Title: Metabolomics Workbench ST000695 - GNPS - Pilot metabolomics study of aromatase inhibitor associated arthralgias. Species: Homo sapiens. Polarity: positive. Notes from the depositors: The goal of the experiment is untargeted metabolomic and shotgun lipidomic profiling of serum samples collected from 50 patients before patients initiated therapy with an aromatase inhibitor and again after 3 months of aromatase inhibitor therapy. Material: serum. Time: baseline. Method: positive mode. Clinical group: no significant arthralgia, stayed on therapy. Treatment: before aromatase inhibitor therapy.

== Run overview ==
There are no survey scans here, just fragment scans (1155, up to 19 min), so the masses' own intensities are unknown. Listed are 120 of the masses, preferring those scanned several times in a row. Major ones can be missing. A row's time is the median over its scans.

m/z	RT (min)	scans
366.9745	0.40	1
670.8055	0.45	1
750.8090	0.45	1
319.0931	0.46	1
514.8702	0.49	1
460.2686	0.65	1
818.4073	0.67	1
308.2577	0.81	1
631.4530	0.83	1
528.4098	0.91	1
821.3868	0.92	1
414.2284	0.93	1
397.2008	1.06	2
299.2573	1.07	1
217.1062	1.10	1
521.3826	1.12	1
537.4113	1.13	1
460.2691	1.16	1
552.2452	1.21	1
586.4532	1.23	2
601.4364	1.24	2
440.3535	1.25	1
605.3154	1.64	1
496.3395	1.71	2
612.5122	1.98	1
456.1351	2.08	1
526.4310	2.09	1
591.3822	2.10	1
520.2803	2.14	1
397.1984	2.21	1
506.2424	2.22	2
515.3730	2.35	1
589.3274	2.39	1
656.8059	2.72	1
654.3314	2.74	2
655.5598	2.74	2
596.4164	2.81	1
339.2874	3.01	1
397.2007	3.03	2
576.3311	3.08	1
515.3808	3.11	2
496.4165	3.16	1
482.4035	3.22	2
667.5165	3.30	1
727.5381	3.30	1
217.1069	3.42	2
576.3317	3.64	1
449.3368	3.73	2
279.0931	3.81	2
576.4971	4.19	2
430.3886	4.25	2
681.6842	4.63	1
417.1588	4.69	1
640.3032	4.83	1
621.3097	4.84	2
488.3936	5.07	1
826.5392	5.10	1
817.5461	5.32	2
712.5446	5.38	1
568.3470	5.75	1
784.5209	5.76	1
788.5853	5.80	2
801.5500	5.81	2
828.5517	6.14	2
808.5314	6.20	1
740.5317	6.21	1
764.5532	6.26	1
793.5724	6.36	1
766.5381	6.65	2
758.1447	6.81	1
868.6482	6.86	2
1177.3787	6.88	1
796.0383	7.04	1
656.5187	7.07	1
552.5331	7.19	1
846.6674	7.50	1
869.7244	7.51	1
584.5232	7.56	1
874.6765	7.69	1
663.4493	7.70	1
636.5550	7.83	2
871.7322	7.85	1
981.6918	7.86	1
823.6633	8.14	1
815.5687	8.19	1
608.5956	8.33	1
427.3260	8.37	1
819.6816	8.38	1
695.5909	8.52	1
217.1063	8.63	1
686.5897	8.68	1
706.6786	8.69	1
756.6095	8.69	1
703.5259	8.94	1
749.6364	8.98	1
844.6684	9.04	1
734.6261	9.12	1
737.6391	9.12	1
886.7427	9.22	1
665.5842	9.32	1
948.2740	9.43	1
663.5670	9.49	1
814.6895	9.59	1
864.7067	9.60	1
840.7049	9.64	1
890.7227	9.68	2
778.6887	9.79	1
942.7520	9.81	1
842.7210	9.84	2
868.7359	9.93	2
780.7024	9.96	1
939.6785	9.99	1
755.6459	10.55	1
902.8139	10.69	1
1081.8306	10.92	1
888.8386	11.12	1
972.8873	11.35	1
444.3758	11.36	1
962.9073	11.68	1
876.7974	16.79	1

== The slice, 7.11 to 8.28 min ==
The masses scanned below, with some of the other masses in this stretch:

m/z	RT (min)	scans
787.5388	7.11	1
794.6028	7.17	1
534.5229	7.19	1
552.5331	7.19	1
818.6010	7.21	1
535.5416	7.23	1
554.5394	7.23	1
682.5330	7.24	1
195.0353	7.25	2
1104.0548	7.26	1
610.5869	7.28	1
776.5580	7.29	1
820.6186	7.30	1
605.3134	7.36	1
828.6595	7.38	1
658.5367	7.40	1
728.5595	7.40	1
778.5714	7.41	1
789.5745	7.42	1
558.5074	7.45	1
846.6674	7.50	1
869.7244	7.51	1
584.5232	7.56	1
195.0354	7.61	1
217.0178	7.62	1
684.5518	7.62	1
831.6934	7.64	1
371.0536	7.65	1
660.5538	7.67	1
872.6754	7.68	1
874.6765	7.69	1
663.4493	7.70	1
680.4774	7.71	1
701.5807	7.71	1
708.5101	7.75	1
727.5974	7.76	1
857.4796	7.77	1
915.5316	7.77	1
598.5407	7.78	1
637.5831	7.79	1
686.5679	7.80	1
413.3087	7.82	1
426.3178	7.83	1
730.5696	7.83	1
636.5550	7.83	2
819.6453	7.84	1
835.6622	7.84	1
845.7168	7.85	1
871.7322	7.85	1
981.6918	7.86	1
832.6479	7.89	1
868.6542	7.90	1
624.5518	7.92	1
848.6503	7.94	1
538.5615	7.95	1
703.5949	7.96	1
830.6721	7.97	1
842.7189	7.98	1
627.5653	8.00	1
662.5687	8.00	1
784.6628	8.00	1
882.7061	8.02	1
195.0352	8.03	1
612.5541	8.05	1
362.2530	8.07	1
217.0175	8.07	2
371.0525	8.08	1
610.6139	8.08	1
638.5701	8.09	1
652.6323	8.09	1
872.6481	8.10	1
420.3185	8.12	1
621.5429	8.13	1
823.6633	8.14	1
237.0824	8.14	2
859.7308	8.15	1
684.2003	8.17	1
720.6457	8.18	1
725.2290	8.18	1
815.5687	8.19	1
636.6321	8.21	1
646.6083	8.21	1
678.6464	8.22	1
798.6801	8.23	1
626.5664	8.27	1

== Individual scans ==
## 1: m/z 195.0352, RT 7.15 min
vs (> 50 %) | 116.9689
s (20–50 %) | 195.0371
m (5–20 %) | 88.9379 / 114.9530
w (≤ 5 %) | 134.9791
Likely inorganic or metal-containing ion.

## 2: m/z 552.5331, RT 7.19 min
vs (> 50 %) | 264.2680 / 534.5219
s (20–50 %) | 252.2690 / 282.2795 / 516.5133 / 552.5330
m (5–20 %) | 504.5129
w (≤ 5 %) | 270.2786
The fragments point to ceramide: Cer 18:1;O2/17:0, C35H69NO3, [M+H]+. Double-bond positions are not determined.
Peaks:
- 552.5330 = precursor
- 534.5219 = C35H68NO2+ (loss of H2O)
- 516.5133 = C35H66NO+ (loss of 2 H2O)
- 504.5129 = C34H66NO+ (loss of CH4O2)
- 282.2795 = C18H36NO+
- 270.2786 = C17H36NO+
- 264.2680 = C18H34N+
- 252.2690 = C17H34N+

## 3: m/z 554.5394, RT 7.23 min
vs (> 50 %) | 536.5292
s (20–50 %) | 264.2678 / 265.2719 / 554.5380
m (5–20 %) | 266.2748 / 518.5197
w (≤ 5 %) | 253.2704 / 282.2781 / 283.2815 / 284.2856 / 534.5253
Tentative composition C35H70NO3+. The selected precursor is its M+2 isotope peak.

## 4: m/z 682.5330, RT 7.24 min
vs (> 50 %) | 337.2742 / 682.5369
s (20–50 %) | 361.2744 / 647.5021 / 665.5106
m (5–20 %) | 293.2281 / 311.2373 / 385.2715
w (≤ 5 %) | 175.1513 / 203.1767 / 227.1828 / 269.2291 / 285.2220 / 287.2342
Tentative composition C43H72NO5+.
Peaks:
- 682.5369 = precursor
- 665.5106 = C43H69O5+ (loss of NH3)
- 647.5021 = C43H67O4+ (loss of H2O + NH3)
- 385.2715 = C25H37O3+
- 361.2744 = C23H37O3+
- 337.2742 = C21H37O3+
- 311.2373 = C22H31O+
- 293.2281 = C22H29+

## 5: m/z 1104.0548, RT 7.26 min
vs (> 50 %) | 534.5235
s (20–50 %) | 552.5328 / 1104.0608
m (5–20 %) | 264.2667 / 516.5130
Comes out with scan 2, and together they fit one molecule, C35H69NO3, as [M+H]+ there and [2M+H]+ here. So this ion is probably C70H139N2O6+.

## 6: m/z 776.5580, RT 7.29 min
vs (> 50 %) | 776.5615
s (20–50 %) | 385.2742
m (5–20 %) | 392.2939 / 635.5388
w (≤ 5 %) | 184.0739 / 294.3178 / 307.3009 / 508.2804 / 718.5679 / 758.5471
Composition C45H79NO7P+; not identified further.
Peaks:
- 776.5615 = precursor
- 758.5471 = C45H77NO6P+ (loss of H2O)
- 508.2804 = C27H43NO6P+
- 307.3009 = C21H39O+
- 184.0739 = C5H15NO4P+

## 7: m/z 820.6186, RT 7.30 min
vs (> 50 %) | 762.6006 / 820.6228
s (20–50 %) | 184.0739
Tentative composition C48H87NO7P+. A better scan would help confirm this.

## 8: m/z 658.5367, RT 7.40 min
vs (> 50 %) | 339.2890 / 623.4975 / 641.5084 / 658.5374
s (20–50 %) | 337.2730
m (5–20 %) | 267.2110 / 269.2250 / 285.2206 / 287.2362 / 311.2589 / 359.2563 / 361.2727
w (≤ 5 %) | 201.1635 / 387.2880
Composition C41H72NO5+; not identified further.

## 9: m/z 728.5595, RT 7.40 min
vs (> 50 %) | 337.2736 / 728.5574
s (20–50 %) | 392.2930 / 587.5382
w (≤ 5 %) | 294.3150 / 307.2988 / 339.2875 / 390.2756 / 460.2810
Lipid PE O-36:3 (C41H78NO7P, [M+H]+); chains and positions are not fixed.
Peaks:
- 728.5574 = precursor
- 587.5382 = C39H71O3+
- 460.2810 = C23H43NO6P+
- 339.2875 = C21H39O3+
- 337.2736 = C21H37O3+
- 307.2988 = C21H39O+

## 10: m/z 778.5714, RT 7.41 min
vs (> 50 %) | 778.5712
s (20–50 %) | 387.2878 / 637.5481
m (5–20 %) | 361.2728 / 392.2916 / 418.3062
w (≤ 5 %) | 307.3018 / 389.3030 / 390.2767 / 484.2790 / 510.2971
A weak lead: PE O-40:6, C45H80NO7P, [M+H]+.
Peaks:
- 778.5712 = precursor
- 510.2971 = C27H45NO6P+
- 418.3062 = C22H45NO4P+
- 392.2916 = C20H43NO4P+
- 390.2767 = C20H41NO4P+
- 389.3030 = C25H41O3+
- 387.2878 = C25H39O3+
- 361.2728 = C23H37O3+

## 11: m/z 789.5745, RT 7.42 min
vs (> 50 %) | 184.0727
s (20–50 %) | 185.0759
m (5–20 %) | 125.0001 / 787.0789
Tentative composition C42H82N2O9P+.
Peaks:
- 184.0727 = C5H15NO4P+
- 125.0001 = C2H6O4P+

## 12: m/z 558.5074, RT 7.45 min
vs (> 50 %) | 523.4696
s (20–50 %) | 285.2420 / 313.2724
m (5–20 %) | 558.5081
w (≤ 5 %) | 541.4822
Fragments are those of a diacylglycerol. Mass fits DG 14:0_16:0, C33H64O5, as [M+NH4]+.
Peaks:
- 558.5081 = precursor
- 523.4696 = C33H63O4+ (loss of H2O + NH3)
- 313.2724 = C19H37O3+
- 285.2420 = C17H33O3+

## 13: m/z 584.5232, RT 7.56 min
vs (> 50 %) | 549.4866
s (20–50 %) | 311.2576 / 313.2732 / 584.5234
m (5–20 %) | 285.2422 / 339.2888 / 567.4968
Level 3: DG 32:1 | C35H66O5 | [M+NH4]+.
Peaks:
- 584.5234 = precursor
- 567.4968 = C35H67O5+ (loss of NH3)
- 549.4866 = C35H65O4+ (loss of H2O + NH3)
- 339.2888 = C21H39O3+
- 313.2732 = C19H37O3+
- 311.2576 = C19H35O3+
- 285.2422 = C17H33O3+

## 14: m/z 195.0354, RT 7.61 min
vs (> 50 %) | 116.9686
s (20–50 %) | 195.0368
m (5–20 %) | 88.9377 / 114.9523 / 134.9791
Likely inorganic or metal-containing ion.

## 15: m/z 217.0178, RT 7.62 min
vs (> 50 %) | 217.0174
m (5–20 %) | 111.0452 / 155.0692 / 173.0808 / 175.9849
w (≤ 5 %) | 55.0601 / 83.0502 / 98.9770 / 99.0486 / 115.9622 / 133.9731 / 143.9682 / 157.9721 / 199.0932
Low-mass fragments fit 111.0452 C6H7O2+, 83.0502 C5H7O+. No confident formula. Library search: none.

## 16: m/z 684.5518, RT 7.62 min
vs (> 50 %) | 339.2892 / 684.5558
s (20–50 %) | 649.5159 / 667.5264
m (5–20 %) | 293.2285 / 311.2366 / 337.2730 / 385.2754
Lipid: DG 18:1_22:6 (C43H70O5, [M+NH4]+). Double-bond positions are not determined.
Peaks:
- 684.5558 = precursor
- 667.5264 = C43H71O5+ (loss of NH3)
- 649.5159 = C43H69O4+ (loss of H2O + NH3)
- 385.2754 = C25H37O3+
- 339.2892 = C21H39O3+
- 337.2730 = C21H37O3+
- 311.2366 = C22H31O+
- 293.2285 = C22H29+

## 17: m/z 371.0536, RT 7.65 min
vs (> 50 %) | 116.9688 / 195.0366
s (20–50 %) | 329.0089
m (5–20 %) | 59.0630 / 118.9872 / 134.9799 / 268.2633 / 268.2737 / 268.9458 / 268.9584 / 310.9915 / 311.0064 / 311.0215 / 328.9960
Likely metal adduct ion.

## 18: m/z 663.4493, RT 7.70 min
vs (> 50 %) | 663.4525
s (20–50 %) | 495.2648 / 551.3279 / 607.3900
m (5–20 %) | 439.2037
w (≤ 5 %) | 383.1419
Level 2: Tris(2,4-di-tert-butylphenyl)phosphate | C42H63O4P | [M+H]+ | CC(C)(C)c1ccc(OP(=O)(Oc2ccc(C(C)(C)C)cc2C(C)(C)C)Oc2ccc(C(C)(C)C)cc2C(C)(C)C)c(C(C)(C)C)c1 Isomers are not excluded.
Peaks:
- 663.4525 = precursor
- 607.3900 = C38H56O4P+ (loss of C4H8)
- 551.3279 = C34H48O4P+
- 495.2648 = C30H40O4P+
- 439.2037 = C26H32O4P+
- 383.1419 = C22H24O4P+

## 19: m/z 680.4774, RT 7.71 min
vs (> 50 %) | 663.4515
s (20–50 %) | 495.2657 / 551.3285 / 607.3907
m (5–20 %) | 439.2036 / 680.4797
Elutes with scan 18, and the two masses fit one molecule, C42H63O4P, as [M+H]+ there and [M+NH4]+ here. [M+NH4]+ of C42H63O4P; probably Tris(2,4-di-tert-butylphenyl)phosphate, CC(C)(C)c1ccc(OP(=O)(Oc2ccc(C(C)(C)C)cc2C(C)(C)C)Oc2ccc(C(C)(C)C)cc2C(C)(C)C)c(C(C)(C)C)c1 or a near isomer.
Structure candidates for C42H63O4P [M+NH4]+, most likely first:
- 0.36 Tris(2,4-di-tert-butylphenyl)phosphate, CC(C)(C)c1ccc(OP(=O)(Oc2ccc(C(C)(C)C)cc2C(C)(C)C)Oc2ccc(C(C)(C)C)cc2C(C)(C)C)c(C(C)(C)C)c1
- 0.04 tris(3,5-ditert-butylphenyl) phosphate, CC(C)(C)c1cc(OP(=O)(Oc2cc(C(C)(C)C)cc(C(C)(C)C)c2)Oc2cc(C(C)(C)C)cc(C(C)(C)C)c2)cc(C(C)(C)C)c1
- 0.60 not listed
Peaks:
- 680.4797 = precursor
- 663.4515 = C42H64O4P+ (loss of NH3)
- 607.3907 = C38H56O4P+ (loss of C4H11N)
- 551.3285 = C34H48O4P+
- 495.2657 = C30H40O4P+
- 439.2036 = C26H32O4P+

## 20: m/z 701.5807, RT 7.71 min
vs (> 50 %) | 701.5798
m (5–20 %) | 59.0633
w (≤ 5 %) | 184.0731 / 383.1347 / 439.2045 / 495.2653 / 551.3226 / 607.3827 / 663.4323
Composition C43H77N2O5+; not identified further. Another ion of the same compound would help confirm this.

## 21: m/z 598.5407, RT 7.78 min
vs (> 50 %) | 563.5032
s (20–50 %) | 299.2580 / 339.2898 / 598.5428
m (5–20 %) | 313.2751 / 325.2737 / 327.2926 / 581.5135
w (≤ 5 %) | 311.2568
DG 33:1, C36H68O5, [M+NH4]+; diacylglycerol by its class-specific fragments. Sum composition; the individual chains are not resolved.
Peaks:
- 598.5428 = precursor
- 581.5135 = C36H69O5+ (loss of NH3)
- 563.5032 = C36H67O4+ (loss of H2O + NH3)
- 339.2898 = C21H39O3+
- 325.2737 = C20H37O3+
- 313.2751 = C19H37O3+
- 311.2568 = C19H35O3+
- 299.2580 = C18H35O3+

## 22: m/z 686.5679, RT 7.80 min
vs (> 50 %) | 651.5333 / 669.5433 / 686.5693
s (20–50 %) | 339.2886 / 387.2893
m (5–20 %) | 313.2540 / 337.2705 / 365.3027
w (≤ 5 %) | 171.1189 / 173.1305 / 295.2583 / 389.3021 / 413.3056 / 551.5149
Lipid: DG 18:1_22:5 (C43H72O5, [M+NH4]+). Chain lengths come from the fragments; sn-positions and double-bond positions are open.
Peaks:
- 686.5693 = precursor
- 669.5433 = C43H73O5+ (loss of NH3)
- 651.5333 = C43H71O4+ (loss of H2O + NH3)
- 413.3056 = C27H41O3+
- 387.2893 = C25H39O3+
- 339.2886 = C21H39O3+
- 313.2540 = C22H33O+

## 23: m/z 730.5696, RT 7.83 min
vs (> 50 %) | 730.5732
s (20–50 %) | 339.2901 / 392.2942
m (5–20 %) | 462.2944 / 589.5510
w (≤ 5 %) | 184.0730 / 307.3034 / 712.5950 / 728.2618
A weak lead: PE O-36:2, C41H80NO7P, [M+H]+.
Peaks:
- 730.5732 = precursor
- 339.2901 = C21H39O3+

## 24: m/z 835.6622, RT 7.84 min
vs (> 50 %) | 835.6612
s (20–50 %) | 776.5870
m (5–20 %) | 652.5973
Tentative composition C47H93N2NaO6P+. A better scan would help confirm this.

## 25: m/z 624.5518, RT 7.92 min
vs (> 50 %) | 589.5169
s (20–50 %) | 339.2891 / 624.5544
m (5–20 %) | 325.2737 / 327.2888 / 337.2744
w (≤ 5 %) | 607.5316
Lipid: DG 35:2 (C38H70O5, [M+NH4]+). Only the total of carbons and double bonds is known.
Peaks:
- 624.5544 = precursor
- 607.5316 = C38H71O5+ (loss of NH3)
- 589.5169 = C38H69O4+ (loss of H2O + NH3)
- 339.2891 = C21H39O3+
- 337.2744 = C21H37O3+
- 327.2888 = C20H39O3+
- 325.2737 = C20H37O3+

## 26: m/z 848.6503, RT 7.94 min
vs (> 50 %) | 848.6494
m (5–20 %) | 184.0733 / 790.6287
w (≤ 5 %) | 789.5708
Tentative composition C50H91NO7P+.
Peaks:
- 848.6494 = precursor
- 790.6287 = C48H87O6P+•
- 184.0733 = C5H15NO4P+

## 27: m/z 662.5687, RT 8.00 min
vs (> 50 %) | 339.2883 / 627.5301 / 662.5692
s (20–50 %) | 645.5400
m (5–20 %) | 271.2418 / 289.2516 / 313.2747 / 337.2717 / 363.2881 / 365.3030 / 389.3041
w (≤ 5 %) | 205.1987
Level 3: DG 38:4 | C41H72O5 | [M+NH4]+.
Peaks:
- 662.5692 = precursor
- 389.3041 = C25H41O3+
- 365.3030 = C23H41O3+
- 363.2881 = C23H39O3+
- 339.2883 = C21H39O3+
- 313.2747 = C19H37O3+
- 289.2516 = C20H33O+
- 271.2418 = C20H31+

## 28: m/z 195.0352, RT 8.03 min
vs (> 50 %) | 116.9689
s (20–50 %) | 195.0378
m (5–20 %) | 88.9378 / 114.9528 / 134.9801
Likely inorganic or metal-containing ion.

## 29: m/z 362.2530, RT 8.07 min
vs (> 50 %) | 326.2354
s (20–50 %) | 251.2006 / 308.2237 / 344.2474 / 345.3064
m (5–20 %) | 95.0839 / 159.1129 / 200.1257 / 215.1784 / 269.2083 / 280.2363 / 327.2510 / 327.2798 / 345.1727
Tentative composition C18H36NO6+. A better scan would help confirm this.

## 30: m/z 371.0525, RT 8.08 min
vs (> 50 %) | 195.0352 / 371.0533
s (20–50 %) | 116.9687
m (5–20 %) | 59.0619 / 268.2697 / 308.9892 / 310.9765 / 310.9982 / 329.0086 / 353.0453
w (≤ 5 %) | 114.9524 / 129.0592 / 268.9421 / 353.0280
Likely metal adduct ion. A better scan would help confirm this.

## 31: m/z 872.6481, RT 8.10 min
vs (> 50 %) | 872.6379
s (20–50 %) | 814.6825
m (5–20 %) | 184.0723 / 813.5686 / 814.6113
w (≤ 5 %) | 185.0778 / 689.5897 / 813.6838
Composition C50H92NNaO7P+; not identified further.

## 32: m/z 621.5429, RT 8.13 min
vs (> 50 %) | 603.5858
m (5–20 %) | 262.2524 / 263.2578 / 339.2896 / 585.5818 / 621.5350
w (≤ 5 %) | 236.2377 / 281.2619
Tentative composition C39H73O5+. Much of the strong signal is not assigned to this ion.

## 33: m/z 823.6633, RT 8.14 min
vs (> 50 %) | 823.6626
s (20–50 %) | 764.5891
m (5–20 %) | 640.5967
Lipid SM 41:1;O2 (C46H93N2O6P, [M+Na]+); chains and positions are not fixed.
Peaks:
- 823.6626 = precursor
- 764.5891 = C43H84NNaO6P+ (loss of C3H9N)

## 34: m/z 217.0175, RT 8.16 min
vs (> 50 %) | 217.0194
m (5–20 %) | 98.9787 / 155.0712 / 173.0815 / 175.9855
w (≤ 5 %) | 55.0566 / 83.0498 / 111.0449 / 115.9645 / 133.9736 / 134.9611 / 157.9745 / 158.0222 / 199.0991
Low-mass fragments fit 111.0449 C6H7O2+, 83.0498 C5H7O+. No confident formula. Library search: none.

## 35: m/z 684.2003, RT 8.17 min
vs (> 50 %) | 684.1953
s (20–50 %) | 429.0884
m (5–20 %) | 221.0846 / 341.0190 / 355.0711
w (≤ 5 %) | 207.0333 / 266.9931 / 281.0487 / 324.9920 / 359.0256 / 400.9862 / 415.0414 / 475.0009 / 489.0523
Likely siloxane background ion.

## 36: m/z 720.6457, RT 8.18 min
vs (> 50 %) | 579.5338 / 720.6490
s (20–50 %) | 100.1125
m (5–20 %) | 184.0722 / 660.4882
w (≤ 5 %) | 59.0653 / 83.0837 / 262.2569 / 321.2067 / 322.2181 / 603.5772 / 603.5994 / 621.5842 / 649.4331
Tentative composition C45H86NO5+.
Structure candidates for C45H85NO5 [M+H]+, most likely first:
- 0.25 CCCCCCCCC=CCCCCCCCC(=O)OCC(COCCN(CC)CC)OC(=O)CCCCCCCC=CCCCCCCCC
- 0.75 not listed
Peaks:
- 720.6490 = precursor
- 621.5842 = C40H77O4+ (loss of C5H9NO)
- 579.5338 = C37H71O4+
- 321.2067 = C19H29O4+
- 100.1125 = C6H14N+

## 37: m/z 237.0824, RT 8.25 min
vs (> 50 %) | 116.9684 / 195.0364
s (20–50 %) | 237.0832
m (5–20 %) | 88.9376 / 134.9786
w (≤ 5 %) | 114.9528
Likely inorganic or metal-containing ion.

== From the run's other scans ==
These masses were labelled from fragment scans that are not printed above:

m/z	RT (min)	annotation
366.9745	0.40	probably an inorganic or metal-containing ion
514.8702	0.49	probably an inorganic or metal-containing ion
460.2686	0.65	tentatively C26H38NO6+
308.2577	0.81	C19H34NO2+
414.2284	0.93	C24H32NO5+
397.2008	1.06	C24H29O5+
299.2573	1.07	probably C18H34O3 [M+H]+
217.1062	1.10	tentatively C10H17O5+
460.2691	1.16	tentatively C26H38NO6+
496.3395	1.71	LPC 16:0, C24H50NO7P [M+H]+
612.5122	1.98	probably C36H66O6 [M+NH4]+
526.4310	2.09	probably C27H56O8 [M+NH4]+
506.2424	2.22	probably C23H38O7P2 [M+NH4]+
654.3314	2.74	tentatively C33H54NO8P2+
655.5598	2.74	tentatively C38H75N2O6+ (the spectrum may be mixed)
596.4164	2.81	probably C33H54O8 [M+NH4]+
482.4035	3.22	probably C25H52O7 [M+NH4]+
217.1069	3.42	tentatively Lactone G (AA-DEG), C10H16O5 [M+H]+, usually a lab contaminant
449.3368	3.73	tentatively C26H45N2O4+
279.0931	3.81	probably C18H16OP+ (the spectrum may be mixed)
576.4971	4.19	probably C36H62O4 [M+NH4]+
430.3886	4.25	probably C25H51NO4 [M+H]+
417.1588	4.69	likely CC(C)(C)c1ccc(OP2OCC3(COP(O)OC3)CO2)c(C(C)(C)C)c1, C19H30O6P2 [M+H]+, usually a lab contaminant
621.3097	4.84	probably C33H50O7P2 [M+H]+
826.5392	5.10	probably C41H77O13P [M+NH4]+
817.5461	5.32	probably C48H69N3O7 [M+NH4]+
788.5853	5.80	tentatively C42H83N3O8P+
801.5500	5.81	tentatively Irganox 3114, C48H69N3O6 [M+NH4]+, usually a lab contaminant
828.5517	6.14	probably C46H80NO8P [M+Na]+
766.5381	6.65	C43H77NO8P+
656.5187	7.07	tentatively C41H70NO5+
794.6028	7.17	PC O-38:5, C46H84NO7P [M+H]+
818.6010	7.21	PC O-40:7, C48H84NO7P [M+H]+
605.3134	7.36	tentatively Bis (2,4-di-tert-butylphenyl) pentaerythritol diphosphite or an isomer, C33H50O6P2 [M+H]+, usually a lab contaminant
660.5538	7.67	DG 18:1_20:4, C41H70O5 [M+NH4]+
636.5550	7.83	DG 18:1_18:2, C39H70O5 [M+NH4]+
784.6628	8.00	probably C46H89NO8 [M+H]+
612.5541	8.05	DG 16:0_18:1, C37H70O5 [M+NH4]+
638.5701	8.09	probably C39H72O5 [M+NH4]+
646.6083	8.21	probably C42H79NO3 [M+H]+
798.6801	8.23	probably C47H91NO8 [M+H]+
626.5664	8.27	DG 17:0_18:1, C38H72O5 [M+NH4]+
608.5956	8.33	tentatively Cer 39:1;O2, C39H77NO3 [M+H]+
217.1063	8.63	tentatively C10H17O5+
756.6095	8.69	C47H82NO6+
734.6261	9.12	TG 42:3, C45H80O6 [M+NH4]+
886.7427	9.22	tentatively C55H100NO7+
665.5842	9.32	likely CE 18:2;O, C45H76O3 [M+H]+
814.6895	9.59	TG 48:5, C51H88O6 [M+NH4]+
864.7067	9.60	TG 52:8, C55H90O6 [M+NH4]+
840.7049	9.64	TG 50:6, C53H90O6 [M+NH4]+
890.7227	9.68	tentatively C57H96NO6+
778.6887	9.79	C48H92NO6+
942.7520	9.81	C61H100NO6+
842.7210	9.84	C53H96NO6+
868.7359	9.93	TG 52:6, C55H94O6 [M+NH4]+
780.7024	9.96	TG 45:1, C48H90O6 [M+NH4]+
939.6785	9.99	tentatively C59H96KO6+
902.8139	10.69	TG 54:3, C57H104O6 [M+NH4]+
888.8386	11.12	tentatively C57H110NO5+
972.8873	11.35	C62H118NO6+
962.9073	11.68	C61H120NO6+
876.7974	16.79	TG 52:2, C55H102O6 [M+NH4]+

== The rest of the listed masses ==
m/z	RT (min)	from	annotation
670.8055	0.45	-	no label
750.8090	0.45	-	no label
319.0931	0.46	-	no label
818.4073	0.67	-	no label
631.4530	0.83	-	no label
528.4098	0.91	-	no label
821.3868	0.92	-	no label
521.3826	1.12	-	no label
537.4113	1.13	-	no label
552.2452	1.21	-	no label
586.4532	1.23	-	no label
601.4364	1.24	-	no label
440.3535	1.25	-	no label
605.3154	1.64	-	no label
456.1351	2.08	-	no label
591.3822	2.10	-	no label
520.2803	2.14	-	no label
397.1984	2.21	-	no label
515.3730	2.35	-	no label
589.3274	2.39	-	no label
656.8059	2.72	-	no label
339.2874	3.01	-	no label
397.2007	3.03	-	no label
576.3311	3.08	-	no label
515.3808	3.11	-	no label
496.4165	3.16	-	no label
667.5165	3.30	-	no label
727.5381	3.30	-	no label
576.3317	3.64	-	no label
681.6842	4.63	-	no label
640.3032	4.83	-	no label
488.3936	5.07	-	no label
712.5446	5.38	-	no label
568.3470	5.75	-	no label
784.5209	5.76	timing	probably [M+H]+ of the molecule that gives 801.5500 (tentatively Irganox 3114), usually a lab contaminant
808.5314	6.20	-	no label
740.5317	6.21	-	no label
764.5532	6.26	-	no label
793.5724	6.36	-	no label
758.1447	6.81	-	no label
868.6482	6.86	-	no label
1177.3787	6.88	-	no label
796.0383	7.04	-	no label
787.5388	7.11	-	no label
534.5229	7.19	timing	probably [M+H-H2O]+ of the molecule that gives 552.5331 (Cer 18:1;O2/17:0)
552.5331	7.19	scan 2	Cer 18:1;O2/17:0, C35H69NO3 [M+H]+
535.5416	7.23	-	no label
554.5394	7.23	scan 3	perhaps an isotope peak of C35H70NO3+
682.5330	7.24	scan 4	tentatively C43H72NO5+
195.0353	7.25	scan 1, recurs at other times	probably an inorganic or metal-containing ion (perhaps background, or a peak's tail)
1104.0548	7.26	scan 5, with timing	probably [2M+H]+ of the molecule that gives 552.5331 (Cer 18:1;O2/17:0)
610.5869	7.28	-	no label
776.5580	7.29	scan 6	C45H79NO7P+
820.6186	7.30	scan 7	tentatively C48H87NO7P+
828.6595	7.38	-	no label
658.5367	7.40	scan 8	probably C41H72NO5+
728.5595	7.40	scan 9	PE O-36:3, C41H78NO7P [M+H]+
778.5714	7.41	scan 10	tentatively PE O-40:6, C45H80NO7P [M+H]+
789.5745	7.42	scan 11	tentatively C42H82N2O9P+
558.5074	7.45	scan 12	DG 14:0_16:0, C33H64O5 [M+NH4]+
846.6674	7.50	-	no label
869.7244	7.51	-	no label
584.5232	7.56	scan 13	DG 32:1, C35H66O5 [M+NH4]+
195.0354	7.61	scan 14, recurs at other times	probably an inorganic or metal-containing ion (perhaps background, or a peak's tail)
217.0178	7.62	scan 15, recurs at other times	no label (perhaps background, or a peak's tail)
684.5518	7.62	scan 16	DG 18:1_22:6, C43H70O5 [M+NH4]+
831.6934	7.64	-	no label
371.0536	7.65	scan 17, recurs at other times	probably a metal adduct ion (perhaps background, or a peak's tail)
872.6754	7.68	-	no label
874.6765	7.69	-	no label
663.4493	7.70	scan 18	putatively Tris(2,4-di-tert-butylphenyl)phosphate, C42H63O4P [M+H]+, usually a lab contaminant
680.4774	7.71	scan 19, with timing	probably [M+NH4]+ of the molecule that gives 663.4493 (putatively Tris(2,4-di-tert-butylphenyl)phosphate), usually a lab contaminant
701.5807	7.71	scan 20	probably C43H77N2O5+
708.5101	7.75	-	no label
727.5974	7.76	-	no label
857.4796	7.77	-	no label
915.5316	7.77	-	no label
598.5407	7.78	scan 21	DG 33:1, C36H68O5 [M+NH4]+
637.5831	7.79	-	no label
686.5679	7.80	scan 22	DG 18:1_22:5, C43H72O5 [M+NH4]+
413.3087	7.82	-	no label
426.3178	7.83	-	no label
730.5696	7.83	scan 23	tentatively PE O-36:2, C41H80NO7P [M+H]+
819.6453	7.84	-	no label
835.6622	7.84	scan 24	tentatively C47H93N2NaO6P+
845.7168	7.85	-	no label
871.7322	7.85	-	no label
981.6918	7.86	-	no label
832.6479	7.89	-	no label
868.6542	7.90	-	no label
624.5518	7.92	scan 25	DG 35:2, C38H70O5 [M+NH4]+
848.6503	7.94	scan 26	tentatively C50H91NO7P+
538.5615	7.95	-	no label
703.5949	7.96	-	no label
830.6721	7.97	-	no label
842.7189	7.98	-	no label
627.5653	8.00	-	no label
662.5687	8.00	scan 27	DG 38:4, C41H72O5 [M+NH4]+
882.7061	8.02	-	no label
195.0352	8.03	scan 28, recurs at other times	probably an inorganic or metal-containing ion (perhaps background, or a peak's tail)
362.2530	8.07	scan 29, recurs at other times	tentatively C18H36NO6+ (perhaps background, or a peak's tail)
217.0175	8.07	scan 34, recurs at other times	no label (perhaps background, or a peak's tail)
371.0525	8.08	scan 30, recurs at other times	probably a metal adduct ion (perhaps background, or a peak's tail)
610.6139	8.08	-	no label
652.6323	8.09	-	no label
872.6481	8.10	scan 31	probably C50H92NNaO7P+
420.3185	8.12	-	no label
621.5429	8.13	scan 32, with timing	probably [M+H]+ of the molecule that gives 638.5701 (C39H72O5)
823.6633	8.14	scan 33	SM 41:1;O2, C46H93N2O6P [M+Na]+
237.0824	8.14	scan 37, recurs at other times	probably an inorganic or metal-containing ion (perhaps background, or a peak's tail)
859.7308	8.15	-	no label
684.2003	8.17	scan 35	probably a siloxane background ion
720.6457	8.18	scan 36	tentatively C45H86NO5+
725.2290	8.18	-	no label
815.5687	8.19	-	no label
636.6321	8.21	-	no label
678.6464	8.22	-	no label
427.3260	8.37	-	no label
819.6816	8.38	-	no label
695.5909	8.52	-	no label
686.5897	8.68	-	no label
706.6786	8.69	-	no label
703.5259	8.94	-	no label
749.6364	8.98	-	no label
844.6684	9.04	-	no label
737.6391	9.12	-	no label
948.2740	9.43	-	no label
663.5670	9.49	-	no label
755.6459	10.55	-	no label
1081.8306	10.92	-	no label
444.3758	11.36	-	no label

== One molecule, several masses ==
- At 5.81 min, 2 masses probably come from one molecule, tentatively Irganox 3114 (C48H69N3O6), usually a lab contaminant: 801.5500 [M+NH4]+ and 784.5209 [M+H]+.
- At 7.19 min, 3 masses probably come from one molecule, Cer 18:1;O2/17:0 (C35H69NO3): 552.5331 [M+H]+, 534.5229 [M+H-H2O]+ and 1104.0548 [2M+H]+.
- At 7.70 min, 2 masses probably come from one molecule, putatively Tris(2,4-di-tert-butylphenyl)phosphate (C42H63O4P), usually a lab contaminant: 663.4493 [M+H]+ and 680.4774 [M+NH4]+.
- At 8.09 min, 2 masses probably come from one molecule, C39H72O5: 638.5701 [M+NH4]+ and 621.5429 [M+H]+.